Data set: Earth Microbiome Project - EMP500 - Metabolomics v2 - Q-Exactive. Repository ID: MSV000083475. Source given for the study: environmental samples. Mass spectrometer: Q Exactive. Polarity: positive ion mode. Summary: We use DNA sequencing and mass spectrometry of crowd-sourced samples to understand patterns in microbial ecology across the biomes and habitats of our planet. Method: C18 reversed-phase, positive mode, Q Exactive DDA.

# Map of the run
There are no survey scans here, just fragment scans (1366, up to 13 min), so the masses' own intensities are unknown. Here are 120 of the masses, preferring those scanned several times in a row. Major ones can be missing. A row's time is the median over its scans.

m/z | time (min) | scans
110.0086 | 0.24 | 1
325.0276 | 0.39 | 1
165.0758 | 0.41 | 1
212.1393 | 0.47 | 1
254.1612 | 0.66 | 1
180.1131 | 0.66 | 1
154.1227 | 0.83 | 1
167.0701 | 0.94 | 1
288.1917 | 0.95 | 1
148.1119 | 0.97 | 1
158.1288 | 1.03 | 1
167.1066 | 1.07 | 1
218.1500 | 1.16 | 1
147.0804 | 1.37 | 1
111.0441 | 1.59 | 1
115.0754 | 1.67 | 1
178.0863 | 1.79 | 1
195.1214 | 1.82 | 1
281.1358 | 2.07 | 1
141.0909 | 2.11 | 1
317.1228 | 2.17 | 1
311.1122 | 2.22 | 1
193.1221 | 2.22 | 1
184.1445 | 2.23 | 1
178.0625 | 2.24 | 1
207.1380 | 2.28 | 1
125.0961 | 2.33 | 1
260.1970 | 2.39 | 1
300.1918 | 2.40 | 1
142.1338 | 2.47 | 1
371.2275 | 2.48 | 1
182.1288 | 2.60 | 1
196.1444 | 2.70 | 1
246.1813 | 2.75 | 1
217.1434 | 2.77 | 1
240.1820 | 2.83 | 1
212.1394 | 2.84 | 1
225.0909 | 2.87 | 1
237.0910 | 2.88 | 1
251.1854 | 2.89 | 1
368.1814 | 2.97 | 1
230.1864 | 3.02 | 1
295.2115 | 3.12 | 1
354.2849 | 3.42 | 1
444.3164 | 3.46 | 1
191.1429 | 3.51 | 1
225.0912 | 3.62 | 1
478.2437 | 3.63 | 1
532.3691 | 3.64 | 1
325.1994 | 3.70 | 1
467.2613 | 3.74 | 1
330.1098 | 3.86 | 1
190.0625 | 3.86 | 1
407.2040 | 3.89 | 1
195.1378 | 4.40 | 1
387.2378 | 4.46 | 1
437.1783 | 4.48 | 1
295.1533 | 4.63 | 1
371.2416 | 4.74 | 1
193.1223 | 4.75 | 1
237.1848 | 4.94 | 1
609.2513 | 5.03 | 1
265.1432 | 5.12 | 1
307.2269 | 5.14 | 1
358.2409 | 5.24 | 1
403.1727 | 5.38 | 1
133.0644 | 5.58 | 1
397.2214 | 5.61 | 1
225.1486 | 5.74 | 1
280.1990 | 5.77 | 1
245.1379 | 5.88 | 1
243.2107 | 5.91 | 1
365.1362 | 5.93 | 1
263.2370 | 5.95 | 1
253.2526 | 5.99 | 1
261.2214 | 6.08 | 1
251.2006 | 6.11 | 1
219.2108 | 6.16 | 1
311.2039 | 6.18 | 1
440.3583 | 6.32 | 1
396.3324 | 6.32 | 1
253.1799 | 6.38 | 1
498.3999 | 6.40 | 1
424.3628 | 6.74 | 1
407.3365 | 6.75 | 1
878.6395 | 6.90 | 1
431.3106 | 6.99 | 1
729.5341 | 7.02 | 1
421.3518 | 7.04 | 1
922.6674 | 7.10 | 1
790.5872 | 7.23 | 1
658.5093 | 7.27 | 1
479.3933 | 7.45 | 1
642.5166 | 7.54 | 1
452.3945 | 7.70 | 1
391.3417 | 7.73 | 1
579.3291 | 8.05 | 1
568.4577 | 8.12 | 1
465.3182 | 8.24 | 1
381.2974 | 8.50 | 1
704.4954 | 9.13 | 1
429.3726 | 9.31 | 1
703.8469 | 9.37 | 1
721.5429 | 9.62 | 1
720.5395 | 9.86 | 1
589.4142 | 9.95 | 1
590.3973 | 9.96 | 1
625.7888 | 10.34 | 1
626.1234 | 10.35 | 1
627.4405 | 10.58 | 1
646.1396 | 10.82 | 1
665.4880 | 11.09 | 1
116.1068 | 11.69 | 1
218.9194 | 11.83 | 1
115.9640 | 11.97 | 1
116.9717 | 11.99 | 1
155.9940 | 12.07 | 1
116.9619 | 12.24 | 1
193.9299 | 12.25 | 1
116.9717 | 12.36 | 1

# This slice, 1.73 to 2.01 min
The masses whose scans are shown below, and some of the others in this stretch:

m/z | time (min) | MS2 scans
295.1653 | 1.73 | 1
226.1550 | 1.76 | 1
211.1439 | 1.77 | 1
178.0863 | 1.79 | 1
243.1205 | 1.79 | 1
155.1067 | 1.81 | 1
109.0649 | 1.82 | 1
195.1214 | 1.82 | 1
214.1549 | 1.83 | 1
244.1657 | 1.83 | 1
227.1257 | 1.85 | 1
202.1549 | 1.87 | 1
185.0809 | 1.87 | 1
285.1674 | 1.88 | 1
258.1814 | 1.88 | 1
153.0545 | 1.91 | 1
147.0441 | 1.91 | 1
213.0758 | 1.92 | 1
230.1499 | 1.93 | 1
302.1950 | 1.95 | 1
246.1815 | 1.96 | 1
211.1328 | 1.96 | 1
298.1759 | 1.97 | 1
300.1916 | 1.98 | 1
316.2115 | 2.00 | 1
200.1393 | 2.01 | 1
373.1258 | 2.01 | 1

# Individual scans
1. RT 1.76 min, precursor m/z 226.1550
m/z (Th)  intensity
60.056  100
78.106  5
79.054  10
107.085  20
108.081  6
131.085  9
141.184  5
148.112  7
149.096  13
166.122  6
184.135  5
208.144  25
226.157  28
Peaks explained: 208.144 C11H18N3O+, 149.096 C10H13O+, 148.112 C10H14N+, 131.085 C10H11+, 107.085 C8H11+, 79.054 C6H7+. Likely formula C11H19N3O2 ([M+H]+, ion C11H20N3O2+). Estimated probability 0.77.

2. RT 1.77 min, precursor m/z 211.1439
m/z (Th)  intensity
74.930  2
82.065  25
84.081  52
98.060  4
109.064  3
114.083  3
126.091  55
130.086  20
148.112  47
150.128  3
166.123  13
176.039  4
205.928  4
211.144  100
Composition C11H19N2O2+; not identified further. Estimated probability 1.00.

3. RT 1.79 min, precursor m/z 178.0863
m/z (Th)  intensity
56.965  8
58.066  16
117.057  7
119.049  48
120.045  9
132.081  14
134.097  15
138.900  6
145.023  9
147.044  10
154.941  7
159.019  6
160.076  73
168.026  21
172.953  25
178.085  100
Peaks explained: 160.076 C10H10NO+, 134.097 C9H12N+, 119.049 C8H7O+, 58.066 C3H8N+. Composition C10H12NO2+; not identified further. Estimated probability 0.99.

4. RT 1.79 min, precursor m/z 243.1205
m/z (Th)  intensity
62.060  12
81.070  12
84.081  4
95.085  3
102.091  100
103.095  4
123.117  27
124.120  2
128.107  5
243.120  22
Low-mass fragments fit 102.091 C5H12NO+, 81.070 C6H9+, 62.060 C2H8NO+. Formula: undetermined. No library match.

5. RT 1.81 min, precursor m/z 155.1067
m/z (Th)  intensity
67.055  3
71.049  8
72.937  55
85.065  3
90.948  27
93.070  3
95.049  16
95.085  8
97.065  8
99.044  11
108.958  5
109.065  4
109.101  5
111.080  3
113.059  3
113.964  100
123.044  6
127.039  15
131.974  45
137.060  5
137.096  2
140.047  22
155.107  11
Neutral losses: C4H8 to 99.044. Likely formula C9H14O2 ([M+H]+, ion C9H15O2+). Much of the strong signal is not assigned to this ion.

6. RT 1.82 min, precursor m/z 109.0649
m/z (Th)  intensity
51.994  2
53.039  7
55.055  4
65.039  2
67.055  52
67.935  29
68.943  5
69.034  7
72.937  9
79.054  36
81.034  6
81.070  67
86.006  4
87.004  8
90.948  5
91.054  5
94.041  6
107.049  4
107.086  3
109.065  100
Fragment formulas: 81.070 C6H9+, 67.055 C5H7+. Likely formula C7H8O ([M+H]+, ion C7H9O+). Estimated probability 0.87.
Possible structures for C7H8O [M+H]+ (probability): Benzyl alcohol, OCc1ccccc1 (0.11) | something else (0.89)

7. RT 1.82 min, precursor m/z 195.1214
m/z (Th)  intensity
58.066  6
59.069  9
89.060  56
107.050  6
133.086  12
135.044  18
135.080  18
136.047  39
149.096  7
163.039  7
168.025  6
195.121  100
Neutral losses: C3H9N to 136.047. Low-mass fragments fit 133.086 C6H13O3+, 89.060 C4H9O2+, 58.066 C3H8N+. Often a marker: 133.086 (polyethylene glycol unit), 89.060 (polyethylene glycol unit); isomers are possible. Formula: undetermined. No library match.

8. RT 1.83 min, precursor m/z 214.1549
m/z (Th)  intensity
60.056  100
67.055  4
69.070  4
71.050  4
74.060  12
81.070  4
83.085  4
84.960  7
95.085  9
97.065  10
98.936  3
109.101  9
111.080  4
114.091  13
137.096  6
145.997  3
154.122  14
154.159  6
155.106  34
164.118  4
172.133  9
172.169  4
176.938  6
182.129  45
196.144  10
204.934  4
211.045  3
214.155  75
Fragments: 182.129 C9H16N3O+, 155.106 C9H15O2+, 154.122 C9H16NO+, 114.091 C6H12NO+, 97.065 C6H9O+, 74.060 C3H8NO+. Composition C10H20N3O2+; not identified further. Estimated probability 0.95.

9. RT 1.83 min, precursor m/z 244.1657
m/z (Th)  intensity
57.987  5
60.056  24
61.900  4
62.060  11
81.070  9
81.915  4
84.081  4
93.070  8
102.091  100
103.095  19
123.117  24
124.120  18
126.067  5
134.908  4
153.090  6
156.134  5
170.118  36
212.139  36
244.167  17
Neutral losses: CH4O to 212.139. Tentative composition C11H22N3O3+. Estimated probability 0.51.

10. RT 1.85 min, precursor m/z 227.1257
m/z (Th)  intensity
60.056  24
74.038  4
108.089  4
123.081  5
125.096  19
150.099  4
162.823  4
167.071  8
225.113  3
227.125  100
Formula: undetermined. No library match.

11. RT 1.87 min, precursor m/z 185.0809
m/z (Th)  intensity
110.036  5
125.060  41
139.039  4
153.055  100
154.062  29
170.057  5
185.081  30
[M+H]+ of 3,4,5-Trimethoxyphenol (C9H12O4); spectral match. COc1cc(O)cc(OC)c1OC

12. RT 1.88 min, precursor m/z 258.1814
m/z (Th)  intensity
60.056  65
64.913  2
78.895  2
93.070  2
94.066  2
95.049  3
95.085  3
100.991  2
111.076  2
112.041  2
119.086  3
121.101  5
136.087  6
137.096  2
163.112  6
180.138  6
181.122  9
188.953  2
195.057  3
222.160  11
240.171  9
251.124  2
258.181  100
Peaks explained: 240.171 C12H22N3O2+, 222.160 C12H20N3O+, 181.122 C11H17O2+, 163.112 C11H15O+. Tentative composition C12H24N3O3+. Estimated probability 0.64.

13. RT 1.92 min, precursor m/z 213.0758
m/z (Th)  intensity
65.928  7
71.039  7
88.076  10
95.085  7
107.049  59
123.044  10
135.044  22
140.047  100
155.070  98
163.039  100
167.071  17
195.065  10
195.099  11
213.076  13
Neutral losses: CH2O2 to 167.071. [M+H]+ of C10H12O5, probably Danielone, COc1cc(C(=O)CO)cc(OC)c1O. Estimated probability 0.75.
Possible structures for C10H12O5 [M+H]+ (probability): Danielone, COc1cc(C(=O)CO)cc(OC)c1O (0.75) | something else (0.25)

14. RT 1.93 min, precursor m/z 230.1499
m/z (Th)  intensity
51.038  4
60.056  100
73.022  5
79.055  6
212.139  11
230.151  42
Tentative composition C10H20N3O3+. Estimated probability 0.89.
Possible structures for C10H19N3O3 [M+H]+ (probability): CC1=CC(N=C(N)N)CC(C(O)CCO)O1 (0.14) | something else (0.86)

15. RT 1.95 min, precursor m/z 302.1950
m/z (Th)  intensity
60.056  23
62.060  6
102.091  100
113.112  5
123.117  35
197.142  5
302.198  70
Low-mass fragments fit 123.117 C9H15+, 102.091 C5H12NO+, 62.060 C2H8NO+. Formula: undetermined. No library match.

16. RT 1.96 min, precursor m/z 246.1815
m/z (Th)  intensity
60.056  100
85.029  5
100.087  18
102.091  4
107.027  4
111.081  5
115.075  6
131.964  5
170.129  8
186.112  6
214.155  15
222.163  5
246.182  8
Neutral losses: CH4O to 214.155. Tentative composition C11H24N3O3+. This ion alone may not settle the call. Estimated probability 0.54.

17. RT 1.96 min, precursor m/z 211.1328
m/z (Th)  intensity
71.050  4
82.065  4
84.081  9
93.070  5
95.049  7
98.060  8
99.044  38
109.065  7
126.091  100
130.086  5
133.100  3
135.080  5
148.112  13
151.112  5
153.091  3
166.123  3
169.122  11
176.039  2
Neutral losses: C2H2O to 169.122. Fragment formulas: 169.122 C10H17O2+, 99.044 C5H7O2+, 95.049 C6H7O+. Likely formula C12H18O3 ([M+H]+, ion C12H19O3+).

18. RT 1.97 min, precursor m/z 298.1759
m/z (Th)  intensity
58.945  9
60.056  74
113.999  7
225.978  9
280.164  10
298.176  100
Neutral losses: H2O to 280.164. Tentative composition C14H24N3O4+. A better scan would help confirm this. Estimated probability 0.78.

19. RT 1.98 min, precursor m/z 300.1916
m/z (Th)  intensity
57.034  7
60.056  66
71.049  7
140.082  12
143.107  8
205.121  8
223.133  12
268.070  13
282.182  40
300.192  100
Neutral losses: H2O to 282.182. Likely formula C14H25N3O4 ([M+H]+, ion C14H26N3O4+). A better scan would help confirm this. Estimated probability 0.71.

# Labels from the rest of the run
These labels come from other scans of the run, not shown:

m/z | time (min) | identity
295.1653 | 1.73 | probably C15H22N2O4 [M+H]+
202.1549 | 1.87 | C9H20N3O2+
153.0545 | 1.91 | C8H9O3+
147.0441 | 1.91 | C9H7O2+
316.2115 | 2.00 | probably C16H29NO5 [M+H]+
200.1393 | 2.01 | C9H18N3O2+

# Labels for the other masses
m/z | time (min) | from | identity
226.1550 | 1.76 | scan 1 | probably C11H19N3O2 [M+H]+
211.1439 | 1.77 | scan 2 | C11H19N2O2+
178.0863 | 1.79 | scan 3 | C10H12NO2+
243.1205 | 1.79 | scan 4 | unassigned
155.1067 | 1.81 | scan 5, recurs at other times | probably C9H14O2 [M+H]+ (the spectrum may be mixed) (perhaps background, or a peak's tail)
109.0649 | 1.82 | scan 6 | probably C7H8O [M+H]+
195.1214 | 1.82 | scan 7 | unassigned
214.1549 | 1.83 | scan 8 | C10H20N3O2+
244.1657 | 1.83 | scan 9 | tentatively C11H22N3O3+
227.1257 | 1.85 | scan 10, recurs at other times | unassigned (perhaps background, or a peak's tail)
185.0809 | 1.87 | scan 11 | putatively 3,4,5-Trimethoxyphenol, C9H12O4 [M+H]+
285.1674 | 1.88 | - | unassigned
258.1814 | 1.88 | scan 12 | tentatively C12H24N3O3+
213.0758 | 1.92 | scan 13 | likely Danielone, C10H12O5 [M+H]+
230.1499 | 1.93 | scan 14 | tentatively C10H20N3O3+
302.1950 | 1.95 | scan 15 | unassigned
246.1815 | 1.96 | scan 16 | tentatively C11H24N3O3+
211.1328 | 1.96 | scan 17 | probably C12H18O3 [M+H]+
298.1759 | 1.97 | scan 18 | tentatively C14H24N3O4+
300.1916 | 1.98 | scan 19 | probably C14H25N3O4 [M+H]+
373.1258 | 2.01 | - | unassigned